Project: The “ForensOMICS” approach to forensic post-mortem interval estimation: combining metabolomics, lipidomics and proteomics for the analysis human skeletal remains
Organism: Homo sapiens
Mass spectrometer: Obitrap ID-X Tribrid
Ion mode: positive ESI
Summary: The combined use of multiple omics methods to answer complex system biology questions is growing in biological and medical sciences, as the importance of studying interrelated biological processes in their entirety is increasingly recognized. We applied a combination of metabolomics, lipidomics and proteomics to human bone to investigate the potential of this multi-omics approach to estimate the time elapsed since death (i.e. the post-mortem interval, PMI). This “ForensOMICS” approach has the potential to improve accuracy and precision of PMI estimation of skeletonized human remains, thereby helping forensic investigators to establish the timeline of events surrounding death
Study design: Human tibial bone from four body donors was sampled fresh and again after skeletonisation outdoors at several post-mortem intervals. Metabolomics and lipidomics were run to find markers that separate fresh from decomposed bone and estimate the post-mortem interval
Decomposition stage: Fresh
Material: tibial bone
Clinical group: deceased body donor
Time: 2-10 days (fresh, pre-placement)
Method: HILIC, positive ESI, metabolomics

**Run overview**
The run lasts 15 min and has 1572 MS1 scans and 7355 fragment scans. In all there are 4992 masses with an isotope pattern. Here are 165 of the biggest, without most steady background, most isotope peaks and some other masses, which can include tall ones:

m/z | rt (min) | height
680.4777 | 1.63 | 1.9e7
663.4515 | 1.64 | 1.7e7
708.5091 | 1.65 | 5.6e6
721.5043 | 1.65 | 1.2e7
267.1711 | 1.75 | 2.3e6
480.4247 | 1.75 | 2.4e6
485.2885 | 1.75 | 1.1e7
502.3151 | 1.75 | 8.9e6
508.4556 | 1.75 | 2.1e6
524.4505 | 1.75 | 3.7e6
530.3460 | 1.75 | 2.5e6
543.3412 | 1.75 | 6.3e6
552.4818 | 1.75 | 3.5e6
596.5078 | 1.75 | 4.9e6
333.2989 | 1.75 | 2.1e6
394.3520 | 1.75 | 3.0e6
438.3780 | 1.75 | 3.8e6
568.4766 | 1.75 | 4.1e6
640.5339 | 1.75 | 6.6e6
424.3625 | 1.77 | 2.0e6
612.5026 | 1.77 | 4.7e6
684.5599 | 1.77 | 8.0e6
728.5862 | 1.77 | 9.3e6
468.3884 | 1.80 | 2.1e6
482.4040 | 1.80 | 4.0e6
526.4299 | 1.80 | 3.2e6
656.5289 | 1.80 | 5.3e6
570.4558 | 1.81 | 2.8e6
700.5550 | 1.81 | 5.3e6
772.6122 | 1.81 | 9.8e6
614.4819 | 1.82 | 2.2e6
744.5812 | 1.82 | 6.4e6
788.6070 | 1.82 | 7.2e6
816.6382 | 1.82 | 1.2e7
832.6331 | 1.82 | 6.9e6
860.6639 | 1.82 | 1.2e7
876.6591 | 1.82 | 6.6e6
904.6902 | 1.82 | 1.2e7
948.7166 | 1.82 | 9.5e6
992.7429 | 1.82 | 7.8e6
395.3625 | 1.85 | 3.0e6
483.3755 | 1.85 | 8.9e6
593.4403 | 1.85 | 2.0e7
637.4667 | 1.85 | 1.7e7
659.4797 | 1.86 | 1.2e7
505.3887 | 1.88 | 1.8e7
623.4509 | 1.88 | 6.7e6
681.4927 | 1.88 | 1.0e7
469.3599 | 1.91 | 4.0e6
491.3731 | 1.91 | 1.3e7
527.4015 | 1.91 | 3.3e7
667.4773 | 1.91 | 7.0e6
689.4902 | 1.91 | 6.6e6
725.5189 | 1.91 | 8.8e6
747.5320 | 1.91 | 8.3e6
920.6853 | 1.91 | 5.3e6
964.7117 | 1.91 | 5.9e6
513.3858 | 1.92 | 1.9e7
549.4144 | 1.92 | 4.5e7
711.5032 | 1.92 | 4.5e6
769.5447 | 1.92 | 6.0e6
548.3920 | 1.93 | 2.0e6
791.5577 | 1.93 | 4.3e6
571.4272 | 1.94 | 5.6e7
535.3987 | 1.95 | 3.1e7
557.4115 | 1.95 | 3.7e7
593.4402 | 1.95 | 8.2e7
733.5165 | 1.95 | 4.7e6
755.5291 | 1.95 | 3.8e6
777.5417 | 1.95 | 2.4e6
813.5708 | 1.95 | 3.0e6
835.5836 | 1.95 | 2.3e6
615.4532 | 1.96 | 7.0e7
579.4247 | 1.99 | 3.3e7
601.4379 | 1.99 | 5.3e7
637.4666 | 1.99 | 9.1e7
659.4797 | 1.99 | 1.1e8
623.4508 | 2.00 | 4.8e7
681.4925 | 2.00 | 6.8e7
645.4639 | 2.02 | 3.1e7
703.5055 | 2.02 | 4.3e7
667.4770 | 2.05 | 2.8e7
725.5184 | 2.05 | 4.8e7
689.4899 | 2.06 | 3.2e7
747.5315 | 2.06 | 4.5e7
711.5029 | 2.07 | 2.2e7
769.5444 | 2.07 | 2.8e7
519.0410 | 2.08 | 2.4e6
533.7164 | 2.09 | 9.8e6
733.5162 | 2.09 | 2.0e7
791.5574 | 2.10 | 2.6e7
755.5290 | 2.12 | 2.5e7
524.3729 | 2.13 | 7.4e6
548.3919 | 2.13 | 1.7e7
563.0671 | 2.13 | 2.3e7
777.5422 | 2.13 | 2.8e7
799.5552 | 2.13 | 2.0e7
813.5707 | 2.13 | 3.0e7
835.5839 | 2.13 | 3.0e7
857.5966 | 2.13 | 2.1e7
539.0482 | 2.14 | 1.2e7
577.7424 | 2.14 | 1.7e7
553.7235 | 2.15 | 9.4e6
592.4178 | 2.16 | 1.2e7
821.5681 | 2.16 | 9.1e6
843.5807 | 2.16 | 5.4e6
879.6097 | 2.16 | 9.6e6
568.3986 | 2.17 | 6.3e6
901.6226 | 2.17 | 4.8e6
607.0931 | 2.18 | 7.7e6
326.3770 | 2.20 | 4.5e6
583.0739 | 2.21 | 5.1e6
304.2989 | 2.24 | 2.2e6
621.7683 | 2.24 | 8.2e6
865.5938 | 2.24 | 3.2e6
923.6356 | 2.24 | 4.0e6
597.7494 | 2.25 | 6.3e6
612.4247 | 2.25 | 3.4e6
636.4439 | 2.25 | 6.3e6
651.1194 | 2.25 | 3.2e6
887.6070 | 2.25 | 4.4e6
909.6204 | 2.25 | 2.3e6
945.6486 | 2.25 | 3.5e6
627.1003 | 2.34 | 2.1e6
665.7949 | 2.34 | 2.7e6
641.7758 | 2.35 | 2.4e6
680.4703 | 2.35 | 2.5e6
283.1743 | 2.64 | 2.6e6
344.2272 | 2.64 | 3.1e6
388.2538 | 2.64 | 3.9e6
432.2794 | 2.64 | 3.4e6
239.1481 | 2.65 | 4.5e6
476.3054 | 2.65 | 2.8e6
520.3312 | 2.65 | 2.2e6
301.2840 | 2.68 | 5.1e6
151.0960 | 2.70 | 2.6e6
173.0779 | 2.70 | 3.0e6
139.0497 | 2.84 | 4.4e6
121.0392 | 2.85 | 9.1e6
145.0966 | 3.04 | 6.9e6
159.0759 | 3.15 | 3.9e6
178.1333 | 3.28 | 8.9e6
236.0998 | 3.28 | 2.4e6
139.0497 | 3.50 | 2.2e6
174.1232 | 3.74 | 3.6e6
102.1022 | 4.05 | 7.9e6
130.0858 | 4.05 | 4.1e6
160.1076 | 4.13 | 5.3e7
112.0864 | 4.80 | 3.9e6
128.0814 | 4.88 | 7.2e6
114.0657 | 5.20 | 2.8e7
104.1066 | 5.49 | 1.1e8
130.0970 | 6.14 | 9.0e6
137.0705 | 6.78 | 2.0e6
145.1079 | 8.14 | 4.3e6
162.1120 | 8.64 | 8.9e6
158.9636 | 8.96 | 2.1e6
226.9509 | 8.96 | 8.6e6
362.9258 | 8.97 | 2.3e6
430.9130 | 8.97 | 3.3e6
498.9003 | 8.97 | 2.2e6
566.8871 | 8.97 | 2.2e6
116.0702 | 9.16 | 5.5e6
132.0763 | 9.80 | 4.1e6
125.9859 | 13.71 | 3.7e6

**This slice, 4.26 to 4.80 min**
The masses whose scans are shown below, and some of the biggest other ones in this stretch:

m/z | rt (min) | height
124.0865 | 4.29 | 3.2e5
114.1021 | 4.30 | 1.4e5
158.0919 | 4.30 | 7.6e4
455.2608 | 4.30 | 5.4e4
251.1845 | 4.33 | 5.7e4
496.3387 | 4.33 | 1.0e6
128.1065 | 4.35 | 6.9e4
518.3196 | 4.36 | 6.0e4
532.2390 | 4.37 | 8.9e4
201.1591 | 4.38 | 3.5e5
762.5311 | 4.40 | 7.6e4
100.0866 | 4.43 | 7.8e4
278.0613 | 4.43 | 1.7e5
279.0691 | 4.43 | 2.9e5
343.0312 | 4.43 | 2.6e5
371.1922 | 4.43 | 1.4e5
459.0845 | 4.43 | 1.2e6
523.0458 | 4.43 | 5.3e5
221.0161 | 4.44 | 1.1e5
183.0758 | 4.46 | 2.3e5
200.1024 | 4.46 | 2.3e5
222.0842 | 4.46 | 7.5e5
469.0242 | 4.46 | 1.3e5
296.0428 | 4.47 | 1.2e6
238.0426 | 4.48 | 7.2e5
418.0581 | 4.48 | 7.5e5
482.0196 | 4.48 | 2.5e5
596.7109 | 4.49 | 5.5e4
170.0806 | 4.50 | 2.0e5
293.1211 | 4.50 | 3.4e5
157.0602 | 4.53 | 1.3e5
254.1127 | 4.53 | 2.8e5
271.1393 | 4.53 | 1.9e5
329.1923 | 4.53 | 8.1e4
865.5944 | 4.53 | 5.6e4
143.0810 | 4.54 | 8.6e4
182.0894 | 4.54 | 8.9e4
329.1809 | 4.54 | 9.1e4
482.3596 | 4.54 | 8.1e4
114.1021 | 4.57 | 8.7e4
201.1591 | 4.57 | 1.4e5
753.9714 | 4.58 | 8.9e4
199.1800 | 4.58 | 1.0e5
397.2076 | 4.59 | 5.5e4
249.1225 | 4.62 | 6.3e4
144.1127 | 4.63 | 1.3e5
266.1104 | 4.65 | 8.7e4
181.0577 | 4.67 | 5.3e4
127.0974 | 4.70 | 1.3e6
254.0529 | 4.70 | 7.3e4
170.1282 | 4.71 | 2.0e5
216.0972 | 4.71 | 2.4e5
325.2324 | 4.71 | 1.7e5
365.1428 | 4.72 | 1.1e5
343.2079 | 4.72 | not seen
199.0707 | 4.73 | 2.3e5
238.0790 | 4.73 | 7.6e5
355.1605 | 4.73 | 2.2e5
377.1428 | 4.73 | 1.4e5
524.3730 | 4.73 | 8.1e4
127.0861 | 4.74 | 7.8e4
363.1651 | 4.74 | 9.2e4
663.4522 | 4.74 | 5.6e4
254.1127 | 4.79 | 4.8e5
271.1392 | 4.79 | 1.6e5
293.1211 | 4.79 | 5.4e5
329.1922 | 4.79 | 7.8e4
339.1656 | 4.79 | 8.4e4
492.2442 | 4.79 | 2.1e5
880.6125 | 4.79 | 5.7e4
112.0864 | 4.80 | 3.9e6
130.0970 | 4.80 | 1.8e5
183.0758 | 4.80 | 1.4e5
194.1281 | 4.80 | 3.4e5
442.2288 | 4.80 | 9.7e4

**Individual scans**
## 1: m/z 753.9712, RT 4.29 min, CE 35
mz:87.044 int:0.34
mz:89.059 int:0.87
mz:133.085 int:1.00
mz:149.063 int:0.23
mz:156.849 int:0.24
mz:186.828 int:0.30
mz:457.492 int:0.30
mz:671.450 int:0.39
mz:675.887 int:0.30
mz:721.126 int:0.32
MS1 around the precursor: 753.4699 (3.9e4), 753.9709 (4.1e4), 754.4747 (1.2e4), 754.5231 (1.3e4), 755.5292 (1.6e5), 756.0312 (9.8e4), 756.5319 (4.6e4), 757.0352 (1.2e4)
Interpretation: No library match. No formula scored well. The spectrum may be mixed.

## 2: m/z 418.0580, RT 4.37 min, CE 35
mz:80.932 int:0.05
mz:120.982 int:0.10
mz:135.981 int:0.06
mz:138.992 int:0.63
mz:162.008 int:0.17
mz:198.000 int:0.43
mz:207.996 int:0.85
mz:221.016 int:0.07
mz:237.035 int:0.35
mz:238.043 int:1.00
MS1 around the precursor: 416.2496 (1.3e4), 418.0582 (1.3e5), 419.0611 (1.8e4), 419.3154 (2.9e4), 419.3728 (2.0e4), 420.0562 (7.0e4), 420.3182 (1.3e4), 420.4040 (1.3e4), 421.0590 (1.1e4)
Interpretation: Reads as metal adduct ion. Confidence 0.74.

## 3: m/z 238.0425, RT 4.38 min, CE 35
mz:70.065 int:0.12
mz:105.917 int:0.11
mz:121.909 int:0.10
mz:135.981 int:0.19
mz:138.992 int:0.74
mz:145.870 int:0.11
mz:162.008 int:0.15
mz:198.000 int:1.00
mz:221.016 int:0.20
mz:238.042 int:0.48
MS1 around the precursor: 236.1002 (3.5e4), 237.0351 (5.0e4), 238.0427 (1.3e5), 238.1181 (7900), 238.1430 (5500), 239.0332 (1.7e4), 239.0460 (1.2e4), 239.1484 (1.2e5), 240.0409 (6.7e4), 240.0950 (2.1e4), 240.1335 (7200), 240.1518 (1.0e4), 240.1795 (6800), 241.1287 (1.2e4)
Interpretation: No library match. No formula scored well. Precursor loses NH3 to 221.016.

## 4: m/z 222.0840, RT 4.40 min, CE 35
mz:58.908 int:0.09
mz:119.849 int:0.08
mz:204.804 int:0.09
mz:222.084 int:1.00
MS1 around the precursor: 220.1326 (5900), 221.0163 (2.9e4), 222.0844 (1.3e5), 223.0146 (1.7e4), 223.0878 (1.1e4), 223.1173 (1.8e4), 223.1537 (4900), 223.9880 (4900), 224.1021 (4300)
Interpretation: Composition C8H13N3NaO3+; not identified further. This ion alone may not settle the call.

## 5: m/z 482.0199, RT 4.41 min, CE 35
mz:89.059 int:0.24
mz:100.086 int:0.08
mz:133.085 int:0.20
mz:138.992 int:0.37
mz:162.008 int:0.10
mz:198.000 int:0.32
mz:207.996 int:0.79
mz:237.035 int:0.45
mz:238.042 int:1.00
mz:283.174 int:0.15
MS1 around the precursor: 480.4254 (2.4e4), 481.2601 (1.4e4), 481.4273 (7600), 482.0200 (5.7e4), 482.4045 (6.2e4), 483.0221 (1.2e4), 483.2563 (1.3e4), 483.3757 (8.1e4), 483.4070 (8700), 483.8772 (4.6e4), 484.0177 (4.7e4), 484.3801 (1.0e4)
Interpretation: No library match. No formula scored well. The spectrum may be mixed.

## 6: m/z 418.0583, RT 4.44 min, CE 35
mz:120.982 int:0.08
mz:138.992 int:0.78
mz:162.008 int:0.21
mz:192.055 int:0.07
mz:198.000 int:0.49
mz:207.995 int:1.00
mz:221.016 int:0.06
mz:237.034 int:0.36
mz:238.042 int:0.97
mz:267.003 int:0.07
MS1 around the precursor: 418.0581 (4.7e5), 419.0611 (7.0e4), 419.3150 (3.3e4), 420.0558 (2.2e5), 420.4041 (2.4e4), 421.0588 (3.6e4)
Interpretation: Reads as metal adduct ion. Confidence 0.74.

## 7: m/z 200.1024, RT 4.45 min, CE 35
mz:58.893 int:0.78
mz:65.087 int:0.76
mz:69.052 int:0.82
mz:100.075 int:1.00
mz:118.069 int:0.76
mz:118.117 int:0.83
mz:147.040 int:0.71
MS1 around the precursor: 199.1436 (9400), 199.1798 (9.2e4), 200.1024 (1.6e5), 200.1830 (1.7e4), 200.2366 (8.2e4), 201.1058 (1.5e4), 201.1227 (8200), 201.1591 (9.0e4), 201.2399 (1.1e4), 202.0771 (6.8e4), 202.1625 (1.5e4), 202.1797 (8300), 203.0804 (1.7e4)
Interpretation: Composition C8H14N3O3+; not identified further. This scan alone may not settle the call. Much of the strong signal is not assigned to this ion.

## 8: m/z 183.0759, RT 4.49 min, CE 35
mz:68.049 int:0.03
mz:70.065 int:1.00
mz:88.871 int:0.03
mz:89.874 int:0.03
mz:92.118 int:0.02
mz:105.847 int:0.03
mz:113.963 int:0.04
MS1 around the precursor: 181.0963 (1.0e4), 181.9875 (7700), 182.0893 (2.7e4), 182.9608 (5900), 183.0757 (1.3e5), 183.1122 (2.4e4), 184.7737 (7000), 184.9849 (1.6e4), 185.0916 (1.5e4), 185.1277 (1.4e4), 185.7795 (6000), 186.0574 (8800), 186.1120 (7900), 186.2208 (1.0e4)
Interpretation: Ion C8H11N2O3+, likely [M+H]+ of C8H10N2O3; structure open. Confidence 0.83.
Fragment ions: 70.065 C4H8N+ (C4H3NO3 lost)
Chance of each structure for C8H10N2O3 [M+H]+: 0.25 2-[(2S)-pyrrolidin-2-yl]-1,3-oxazole-4-carboxylic acid, O=C(O)c1coc(C2CCCN2)n1 | 0.75 other

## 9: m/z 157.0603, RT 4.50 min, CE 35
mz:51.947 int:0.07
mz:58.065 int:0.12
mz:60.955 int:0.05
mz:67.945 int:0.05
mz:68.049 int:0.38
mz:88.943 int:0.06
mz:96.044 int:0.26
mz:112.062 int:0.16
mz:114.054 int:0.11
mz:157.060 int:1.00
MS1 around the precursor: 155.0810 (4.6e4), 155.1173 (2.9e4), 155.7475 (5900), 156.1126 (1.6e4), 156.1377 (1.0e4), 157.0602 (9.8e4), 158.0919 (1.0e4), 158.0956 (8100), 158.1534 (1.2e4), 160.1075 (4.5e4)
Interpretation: Ion C6H9N2O3+, likely [M+H]+ of C6H8N2O3; structure open. Confidence 0.94.
Fragment ions: 58.065 C3H8N+ (C3HNO3 lost) | 68.049 C4H6N+ (C2H3NO3 lost) | 96.044 C5H6NO+ (CH3NO2 lost) | 114.054 C5H8NO2+ (HNCO lost) | 157.060 precursor
Chance of each structure for C6H8N2O3 [M+H]+: 0.48 2-(2-amino-4-methyl-1,3-oxazol-5-yl)acetic acid, Cc1nc(N)oc1CC(=O)O | 0.03 CC1=NC(=O)NC(C(=O)O)C1 (in silico) | 0.49 other

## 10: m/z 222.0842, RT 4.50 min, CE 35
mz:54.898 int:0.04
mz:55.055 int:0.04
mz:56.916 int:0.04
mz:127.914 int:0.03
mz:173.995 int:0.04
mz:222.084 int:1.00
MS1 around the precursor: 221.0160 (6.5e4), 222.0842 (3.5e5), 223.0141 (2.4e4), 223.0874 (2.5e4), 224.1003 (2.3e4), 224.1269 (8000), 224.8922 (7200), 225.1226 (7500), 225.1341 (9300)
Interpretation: Composition C8H13N3NaO3+; not identified further. This ion alone may not settle the call.

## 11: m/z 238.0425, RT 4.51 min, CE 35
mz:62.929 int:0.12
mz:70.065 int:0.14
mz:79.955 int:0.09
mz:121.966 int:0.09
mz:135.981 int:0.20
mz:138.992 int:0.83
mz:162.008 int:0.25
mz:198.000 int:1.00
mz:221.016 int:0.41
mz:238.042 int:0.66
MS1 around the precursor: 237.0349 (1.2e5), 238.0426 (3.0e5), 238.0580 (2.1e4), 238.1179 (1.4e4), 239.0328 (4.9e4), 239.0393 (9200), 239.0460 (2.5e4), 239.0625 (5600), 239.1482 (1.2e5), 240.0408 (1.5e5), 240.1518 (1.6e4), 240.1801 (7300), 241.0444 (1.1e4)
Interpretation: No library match. No formula scored well. Precursor loses NH3 to 221.016.

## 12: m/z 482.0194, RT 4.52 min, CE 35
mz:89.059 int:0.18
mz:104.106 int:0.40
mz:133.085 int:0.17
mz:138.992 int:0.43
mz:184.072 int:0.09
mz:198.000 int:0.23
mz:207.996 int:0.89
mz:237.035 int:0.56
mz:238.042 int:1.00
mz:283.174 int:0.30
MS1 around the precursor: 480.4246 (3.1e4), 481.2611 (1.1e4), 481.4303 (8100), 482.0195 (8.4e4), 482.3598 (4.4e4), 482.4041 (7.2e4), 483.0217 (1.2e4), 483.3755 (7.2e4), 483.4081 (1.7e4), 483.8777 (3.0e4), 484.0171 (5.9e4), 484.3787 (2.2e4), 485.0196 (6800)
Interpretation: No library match. No formula scored well. The spectrum may be mixed.

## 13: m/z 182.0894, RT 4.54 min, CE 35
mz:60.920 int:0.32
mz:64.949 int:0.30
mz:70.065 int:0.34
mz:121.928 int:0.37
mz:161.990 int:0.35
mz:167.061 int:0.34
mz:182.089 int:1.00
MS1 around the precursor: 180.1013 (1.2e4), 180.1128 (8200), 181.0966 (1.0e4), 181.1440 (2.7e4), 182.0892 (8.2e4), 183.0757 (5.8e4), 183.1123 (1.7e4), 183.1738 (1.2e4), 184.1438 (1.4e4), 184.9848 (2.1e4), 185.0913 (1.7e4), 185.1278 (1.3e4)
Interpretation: Ion formula probably C6H13N3NaO2+. This ion alone may not settle the call. Much of the strong signal is not assigned to this ion.

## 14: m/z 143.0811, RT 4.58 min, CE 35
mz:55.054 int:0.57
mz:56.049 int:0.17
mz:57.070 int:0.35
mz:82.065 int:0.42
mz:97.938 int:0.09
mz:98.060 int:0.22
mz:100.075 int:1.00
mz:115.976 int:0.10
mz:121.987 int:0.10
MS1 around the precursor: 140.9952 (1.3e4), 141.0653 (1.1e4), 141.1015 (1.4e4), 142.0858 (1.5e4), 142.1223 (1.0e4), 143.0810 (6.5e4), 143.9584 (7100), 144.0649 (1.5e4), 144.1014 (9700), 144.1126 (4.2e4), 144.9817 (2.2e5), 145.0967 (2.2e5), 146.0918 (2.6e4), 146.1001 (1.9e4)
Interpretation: Ion C6H11N2O2+, likely [M+H]+ of C6H10N2O2; structure open. Confidence 0.76.
Fragment ions: 55.054 C4H7+ (C2H4N2O2 lost) | 56.049 C3H6N+ (C3H5NO2 lost) | 57.070 C4H9+ (C2H2N2O2 lost) | 82.065 C5H8N+ (CH3NO2 lost) | 98.060 C5H8NO+ (CH3NO lost) | 100.075 C5H10NO+ (HNCO lost)

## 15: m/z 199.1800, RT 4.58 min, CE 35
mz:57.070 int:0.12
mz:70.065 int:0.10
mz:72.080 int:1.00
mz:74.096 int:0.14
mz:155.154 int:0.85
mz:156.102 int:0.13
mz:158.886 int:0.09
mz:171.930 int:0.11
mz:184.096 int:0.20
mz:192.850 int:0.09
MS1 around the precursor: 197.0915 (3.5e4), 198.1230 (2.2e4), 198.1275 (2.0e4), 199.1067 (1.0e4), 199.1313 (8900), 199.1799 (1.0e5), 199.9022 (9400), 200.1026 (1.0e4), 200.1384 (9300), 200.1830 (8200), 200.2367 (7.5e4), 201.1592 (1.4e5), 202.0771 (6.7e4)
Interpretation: Ion formula probably C11H23N2O+. Confidence 0.78.
Fragment ions: 57.070 C4H9+ (C7H14N2O lost) | 70.065 C4H8N+ (C7H15NO lost) | 72.080 C4H10N+ (C7H13NO lost) | 74.096 C4H12N+ (C7H11NO lost) | 155.154 C9H19N2+ (C2H4O lost)

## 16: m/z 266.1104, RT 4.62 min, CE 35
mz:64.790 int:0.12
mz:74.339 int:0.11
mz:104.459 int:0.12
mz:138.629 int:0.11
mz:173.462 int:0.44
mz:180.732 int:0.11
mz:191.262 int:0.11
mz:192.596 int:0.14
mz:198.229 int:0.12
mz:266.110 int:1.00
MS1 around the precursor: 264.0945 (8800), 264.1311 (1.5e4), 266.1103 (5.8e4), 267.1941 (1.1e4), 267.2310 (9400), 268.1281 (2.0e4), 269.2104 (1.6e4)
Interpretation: Composition C10H17N3NaO4+; not identified further. This ion alone may not settle the call. Much of the strong signal is not assigned to this ion.

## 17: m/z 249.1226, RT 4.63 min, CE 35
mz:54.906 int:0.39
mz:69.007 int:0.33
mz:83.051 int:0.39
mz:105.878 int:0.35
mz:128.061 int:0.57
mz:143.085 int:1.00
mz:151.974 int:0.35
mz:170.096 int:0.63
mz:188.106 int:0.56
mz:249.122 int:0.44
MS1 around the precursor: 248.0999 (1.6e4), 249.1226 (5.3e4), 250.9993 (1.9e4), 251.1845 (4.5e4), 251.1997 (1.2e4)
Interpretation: Ion formula probably C13H17N2O3+. Confidence 0.52.
Fragment ions: 128.061 C10H8+• | 143.085 C11H11+ (C2H6N2O3 lost) | 170.096 C12H12N+ (CH5NO3 lost) | 188.106 C12H14NO+ (CH3NO2 lost) | 249.122 precursor
Chance of each structure for C13H16N2O3 [M+H]+: 0.14 NC(=O)C(=O)NCC1(O)CCc2ccccc2C1 | 0.86 other

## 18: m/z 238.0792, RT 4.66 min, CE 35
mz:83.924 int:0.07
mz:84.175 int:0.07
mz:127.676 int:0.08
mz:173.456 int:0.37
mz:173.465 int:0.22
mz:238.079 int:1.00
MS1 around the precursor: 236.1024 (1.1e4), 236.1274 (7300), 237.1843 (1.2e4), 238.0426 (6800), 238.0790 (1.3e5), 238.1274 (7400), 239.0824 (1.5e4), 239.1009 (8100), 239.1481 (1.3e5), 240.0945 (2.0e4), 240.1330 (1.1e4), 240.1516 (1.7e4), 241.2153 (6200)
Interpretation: Ion formula probably C8H13N3NaO4+. This scan alone may not settle the call.

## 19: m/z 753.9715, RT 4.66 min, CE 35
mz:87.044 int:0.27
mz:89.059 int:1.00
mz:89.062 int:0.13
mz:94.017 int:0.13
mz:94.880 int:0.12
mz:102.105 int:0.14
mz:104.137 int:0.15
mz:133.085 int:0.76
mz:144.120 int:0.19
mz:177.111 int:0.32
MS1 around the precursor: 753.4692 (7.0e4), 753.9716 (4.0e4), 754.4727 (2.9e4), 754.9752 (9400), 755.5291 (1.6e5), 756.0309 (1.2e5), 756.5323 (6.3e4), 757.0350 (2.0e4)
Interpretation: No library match. No formula scored well. The spectrum may be mixed.

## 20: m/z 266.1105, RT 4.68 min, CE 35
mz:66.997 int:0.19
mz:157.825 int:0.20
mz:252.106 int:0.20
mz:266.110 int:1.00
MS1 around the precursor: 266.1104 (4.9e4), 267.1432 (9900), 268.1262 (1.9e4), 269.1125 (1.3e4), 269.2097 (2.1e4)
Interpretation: Composition C10H17N3NaO4+; not identified further. This ion alone may not settle the call.

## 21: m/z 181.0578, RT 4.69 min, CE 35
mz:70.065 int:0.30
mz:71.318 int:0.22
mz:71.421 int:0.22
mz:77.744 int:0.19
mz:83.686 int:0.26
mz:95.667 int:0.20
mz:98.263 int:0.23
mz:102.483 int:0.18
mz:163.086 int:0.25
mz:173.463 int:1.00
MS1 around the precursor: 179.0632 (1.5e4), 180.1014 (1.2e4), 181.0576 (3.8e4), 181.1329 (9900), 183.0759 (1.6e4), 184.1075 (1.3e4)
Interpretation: Composition C6H10N2NaO3+; not identified further. This ion alone may not settle the call. Much of the strong signal is not assigned to this ion.

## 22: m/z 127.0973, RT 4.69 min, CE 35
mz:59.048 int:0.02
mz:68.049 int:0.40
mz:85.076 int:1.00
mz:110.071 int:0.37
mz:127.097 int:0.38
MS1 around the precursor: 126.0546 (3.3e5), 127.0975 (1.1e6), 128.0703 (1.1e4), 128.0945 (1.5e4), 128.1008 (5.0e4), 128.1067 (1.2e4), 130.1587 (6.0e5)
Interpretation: Ion C5H11N4+, likely [M+H]+ of C5H10N4; structure open. Confidence 0.87. Class: Organonitrogen compounds.
Fragment ions: 68.049 C4H6N+ (CH5N3 lost) | 85.076 C4H9N2+ (CH2N2 lost) | 110.071 C5H8N3+ (NH3 lost) | 127.097 precursor
Chance of each structure for C5H10N4 [M+H]+: 0.49 2-(3-cyanopropyl)guanidine, N#CCCCN=C(N)N | 0.04 5,6-dihydro-1H-pyridazine-2-carboximidamide, N=C(N)N1C=CCCN1 | 0.47 other

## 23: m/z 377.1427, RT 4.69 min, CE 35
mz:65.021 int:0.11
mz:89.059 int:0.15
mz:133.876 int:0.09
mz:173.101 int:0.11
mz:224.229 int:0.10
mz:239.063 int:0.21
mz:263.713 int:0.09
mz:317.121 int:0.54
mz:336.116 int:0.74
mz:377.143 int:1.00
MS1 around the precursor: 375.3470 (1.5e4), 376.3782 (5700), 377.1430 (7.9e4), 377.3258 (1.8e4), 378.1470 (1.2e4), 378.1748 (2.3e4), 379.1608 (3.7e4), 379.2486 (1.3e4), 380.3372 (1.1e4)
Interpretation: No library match. No formula scored well. Precursor loses C2H4O2 to 317.121.

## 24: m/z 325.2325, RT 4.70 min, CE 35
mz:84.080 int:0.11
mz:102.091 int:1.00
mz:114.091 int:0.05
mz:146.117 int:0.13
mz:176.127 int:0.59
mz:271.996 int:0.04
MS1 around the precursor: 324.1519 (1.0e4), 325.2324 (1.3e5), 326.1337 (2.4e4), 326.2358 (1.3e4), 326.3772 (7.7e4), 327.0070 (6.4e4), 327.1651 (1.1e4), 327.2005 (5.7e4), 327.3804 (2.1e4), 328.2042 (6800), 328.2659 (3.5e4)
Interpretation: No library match. Ranked ion formulas (unconfirmed): C14H33N2O6+ 0.53. If right, neutral C14H32N2O6, [M+H]+. Assuming C14H33N2O6+: peaks explained: 176.127 C8H18NO3+, 146.117 C7H16NO2+, 114.091 C6H12NO+, 102.091 C5H12NO+, 84.080 C5H10N+.

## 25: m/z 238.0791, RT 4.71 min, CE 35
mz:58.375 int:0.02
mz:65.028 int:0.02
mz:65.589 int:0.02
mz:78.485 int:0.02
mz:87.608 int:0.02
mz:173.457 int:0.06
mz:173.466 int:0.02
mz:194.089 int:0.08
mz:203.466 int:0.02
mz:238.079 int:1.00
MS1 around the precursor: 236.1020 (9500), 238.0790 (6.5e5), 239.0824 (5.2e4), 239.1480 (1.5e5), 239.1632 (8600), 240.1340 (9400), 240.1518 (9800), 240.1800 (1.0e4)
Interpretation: Ion formula probably C8H13N3NaO4+. This scan alone may not settle the call.

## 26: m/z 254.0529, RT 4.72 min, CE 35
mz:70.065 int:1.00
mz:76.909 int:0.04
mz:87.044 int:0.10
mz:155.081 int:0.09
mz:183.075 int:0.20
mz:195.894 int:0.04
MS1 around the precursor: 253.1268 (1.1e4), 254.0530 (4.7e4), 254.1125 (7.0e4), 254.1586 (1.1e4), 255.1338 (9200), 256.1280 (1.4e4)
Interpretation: Ion C8H13KN3O4+, likely [M+K]+ of C8H13N3O4; structure open. This ion alone may not settle the call. Confidence 0.79. The spectrum may be mixed.
Fragment ions: 70.065 C4H8N+ (C4H5KN2O4 lost) | 87.044 C4H7O2+ (C4H6KN3O2 lost) | 155.081 C7H11N2O2+ (CH2KNO2 lost) | 183.075 C8H11N2O3+ (H2KNO lost)

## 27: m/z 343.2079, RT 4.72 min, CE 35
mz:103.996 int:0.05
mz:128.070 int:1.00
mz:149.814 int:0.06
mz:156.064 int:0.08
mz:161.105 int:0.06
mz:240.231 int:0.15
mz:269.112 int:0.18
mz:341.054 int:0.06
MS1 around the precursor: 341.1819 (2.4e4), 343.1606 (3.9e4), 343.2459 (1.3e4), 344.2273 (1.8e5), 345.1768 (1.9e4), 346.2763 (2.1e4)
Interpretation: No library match. No formula scored well.

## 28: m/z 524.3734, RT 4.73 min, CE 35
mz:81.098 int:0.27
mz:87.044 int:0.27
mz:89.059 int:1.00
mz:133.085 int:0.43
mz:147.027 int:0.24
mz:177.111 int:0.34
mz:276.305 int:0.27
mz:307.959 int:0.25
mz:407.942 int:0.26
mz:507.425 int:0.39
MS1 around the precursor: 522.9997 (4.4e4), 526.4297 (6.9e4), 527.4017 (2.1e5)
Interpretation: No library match. No formula scored well.

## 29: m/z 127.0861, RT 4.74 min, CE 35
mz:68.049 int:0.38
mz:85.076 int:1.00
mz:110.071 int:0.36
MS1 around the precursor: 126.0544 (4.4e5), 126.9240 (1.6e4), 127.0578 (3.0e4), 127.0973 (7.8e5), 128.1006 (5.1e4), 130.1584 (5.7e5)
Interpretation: Ion C6H11N2O+, likely [M+H]+ of C6H10N2O; structure open. Confidence 0.78. The spectrum may be mixed.
Fragment ions: 68.049 C4H6N+ (C2H5NO lost) | 85.076 C4H9N2+ (C2H2O lost)

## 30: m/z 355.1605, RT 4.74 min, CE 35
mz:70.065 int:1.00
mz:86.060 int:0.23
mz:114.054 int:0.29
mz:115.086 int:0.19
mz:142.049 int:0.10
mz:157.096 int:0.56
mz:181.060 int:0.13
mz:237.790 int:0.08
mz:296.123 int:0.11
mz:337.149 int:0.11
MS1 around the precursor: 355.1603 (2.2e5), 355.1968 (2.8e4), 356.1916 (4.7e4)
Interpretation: Ion formula probably C15H23N4O6+. Confidence 0.50.
Fragment ions: 70.065 C4H8N+ | 86.060 C4H8NO+ | 114.054 C5H8NO2+ | 115.086 C5H11N2O+ | 142.049 C6H8NO3+ | 157.096 C7H13N2O2+ (C8H10N2O4 lost) | 181.060 C8H9N2O3+ (C7H14N2O3 lost) | 296.123 C13H18N3O5+ (C2H5NO lost) | 337.149 C15H21N4O5+ (H2O lost)

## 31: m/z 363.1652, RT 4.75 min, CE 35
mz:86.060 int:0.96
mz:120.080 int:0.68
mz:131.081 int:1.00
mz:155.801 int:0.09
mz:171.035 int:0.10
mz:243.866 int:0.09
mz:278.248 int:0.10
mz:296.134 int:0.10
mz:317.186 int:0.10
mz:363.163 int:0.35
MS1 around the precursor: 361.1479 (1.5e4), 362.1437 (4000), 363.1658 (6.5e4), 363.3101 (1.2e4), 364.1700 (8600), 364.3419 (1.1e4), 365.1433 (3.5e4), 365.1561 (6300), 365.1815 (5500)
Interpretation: Ion C17H23N4O5+, likely [M+H]+ of C17H22N4O5; structure open. Confidence 0.74.
Fragment ions: 86.060 C4H8NO+ | 120.080 C8H10N+ | 131.081 C5H11N2O2+ | 363.163 precursor
Chance of each structure for C17H22N4O5 [M+H]+: 0.14 NC(=O)C1CC(O)CN1C(=O)C(Cc1ccccc1)NC(=O)CNC=O (in silico) | 0.86 other

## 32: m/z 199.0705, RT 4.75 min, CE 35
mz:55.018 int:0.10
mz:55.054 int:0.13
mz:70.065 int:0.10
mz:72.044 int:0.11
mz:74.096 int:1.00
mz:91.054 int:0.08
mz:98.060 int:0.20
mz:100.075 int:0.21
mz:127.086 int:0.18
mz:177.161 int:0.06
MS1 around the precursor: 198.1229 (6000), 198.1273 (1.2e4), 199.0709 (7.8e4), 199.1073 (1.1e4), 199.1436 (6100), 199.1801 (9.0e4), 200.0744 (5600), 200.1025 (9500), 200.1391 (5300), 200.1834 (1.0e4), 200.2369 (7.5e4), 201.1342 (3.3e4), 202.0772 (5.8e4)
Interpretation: Composition C8H11N2O4+; not identified further. This ion alone may not settle the call. The spectrum may be mixed.

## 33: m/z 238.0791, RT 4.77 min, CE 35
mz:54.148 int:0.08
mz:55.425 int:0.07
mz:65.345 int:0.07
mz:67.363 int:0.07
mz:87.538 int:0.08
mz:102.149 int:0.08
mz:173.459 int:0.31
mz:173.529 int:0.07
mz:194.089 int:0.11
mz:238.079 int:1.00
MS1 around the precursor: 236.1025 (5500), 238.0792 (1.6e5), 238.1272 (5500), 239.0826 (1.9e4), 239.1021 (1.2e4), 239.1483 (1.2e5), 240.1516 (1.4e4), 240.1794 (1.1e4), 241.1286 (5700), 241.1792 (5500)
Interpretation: Ion formula probably C8H13N3NaO4+. This scan alone may not settle the call.

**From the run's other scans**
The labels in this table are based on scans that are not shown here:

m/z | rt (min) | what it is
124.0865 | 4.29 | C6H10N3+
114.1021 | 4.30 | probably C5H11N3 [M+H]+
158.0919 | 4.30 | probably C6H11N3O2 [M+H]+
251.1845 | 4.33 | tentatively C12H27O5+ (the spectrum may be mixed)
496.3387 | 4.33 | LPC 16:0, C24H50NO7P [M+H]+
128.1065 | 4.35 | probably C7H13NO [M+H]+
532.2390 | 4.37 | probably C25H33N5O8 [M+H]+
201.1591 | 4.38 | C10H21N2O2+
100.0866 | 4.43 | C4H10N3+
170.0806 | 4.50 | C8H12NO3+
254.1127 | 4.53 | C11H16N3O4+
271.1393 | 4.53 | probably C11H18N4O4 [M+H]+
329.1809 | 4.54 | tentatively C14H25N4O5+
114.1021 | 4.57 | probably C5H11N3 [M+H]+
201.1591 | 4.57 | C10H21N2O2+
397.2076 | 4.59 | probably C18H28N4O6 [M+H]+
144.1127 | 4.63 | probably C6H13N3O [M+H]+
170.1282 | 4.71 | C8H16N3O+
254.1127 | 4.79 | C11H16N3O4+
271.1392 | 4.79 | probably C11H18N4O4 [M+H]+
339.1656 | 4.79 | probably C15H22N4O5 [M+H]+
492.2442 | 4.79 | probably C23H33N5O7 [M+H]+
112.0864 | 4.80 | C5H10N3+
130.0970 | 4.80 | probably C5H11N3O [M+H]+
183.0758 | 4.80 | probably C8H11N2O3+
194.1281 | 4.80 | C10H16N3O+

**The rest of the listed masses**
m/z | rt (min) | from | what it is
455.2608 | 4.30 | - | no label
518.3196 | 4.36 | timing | probably [M+Na]+ of the molecule that gives 496.3387 (LPC 16:0)
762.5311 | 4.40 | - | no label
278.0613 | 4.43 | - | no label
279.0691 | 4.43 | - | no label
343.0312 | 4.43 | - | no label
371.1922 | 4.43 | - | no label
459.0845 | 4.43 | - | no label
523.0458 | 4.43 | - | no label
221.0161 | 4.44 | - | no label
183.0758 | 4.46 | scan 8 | probably C8H10N2O3 [M+H]+
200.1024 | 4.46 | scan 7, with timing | probably [M+NH4]+ of the molecule that gives 183.0758 (C8H10N2O3)
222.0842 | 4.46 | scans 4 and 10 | probably C8H13N3NaO3+
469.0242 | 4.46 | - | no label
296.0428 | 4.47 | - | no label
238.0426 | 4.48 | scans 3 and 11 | no label
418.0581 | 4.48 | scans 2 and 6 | probably a metal adduct ion
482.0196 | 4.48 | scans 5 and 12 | no label
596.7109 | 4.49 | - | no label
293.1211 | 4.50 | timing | probably [M+Na]+ of the molecule that gives 271.1393 (C11H18N4O4)
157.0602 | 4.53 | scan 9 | probably C6H8N2O3 [M+H]+
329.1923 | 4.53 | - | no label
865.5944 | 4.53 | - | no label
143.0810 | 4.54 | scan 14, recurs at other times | probably C6H10N2O2 [M+H]+ (perhaps background, or a peak's tail)
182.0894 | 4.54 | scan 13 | tentatively C6H13N3NaO2+ (the spectrum may be mixed)
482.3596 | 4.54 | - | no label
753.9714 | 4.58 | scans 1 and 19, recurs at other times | no label (perhaps background, or a peak's tail)
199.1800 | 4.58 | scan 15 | tentatively C11H23N2O+
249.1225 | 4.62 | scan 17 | tentatively C13H17N2O3+
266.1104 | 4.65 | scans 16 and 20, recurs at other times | probably C10H17N3NaO4+ (the spectrum may be mixed) (perhaps background, or a peak's tail)
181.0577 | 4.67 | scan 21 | probably C6H10N2NaO3+ (the spectrum may be mixed)
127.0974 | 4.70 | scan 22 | probably C5H10N4 [M+H]+
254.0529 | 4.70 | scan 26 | probably C8H13N3O4 [M+K]+ (the spectrum may be mixed)
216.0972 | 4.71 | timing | probably [M+H]+ of the molecule that gives 254.0529 (C8H13N3O4)
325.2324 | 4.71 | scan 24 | no label
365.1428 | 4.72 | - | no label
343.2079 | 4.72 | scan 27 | no label
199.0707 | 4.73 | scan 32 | probably C8H11N2O4+ (the spectrum may be mixed)
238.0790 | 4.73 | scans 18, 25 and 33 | tentatively C8H13N3NaO4+
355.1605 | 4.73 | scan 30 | tentatively C15H23N4O6+
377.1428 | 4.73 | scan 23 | no label
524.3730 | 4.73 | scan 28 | no label
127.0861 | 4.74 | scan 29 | probably C6H10N2O [M+H]+ (the spectrum may be mixed)
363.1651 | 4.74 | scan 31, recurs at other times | probably C17H22N4O5 [M+H]+ (perhaps background, or a peak's tail)
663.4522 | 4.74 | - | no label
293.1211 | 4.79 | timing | probably [M+Na]+ of the molecule that gives 271.1392 (C11H18N4O4)
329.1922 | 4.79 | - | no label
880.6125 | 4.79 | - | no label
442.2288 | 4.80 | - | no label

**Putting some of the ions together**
- At 4.33 min, 2 masses probably come from one molecule, LPC 16:0 (C24H50NO7P): 496.3387 [M+H]+ and 518.3196 [M+Na]+.
- At 4.46 min, 2 masses probably come from one molecule, C8H10N2O3: 183.0758 [M+H]+ and 200.1024 [M+NH4]+.
- At 4.53 min, 2 masses probably come from one molecule, C11H18N4O4: 271.1393 [M+H]+ and 293.1211 [M+Na]+.
- At 4.70 min, 2 masses probably come from one molecule, C8H13N3O4: 254.0529 [M+K]+ and 216.0972 [M+H]+.
- At 4.79 min, 2 masses probably come from one molecule, C11H18N4O4: 271.1392 [M+H]+ and 293.1211 [M+Na]+.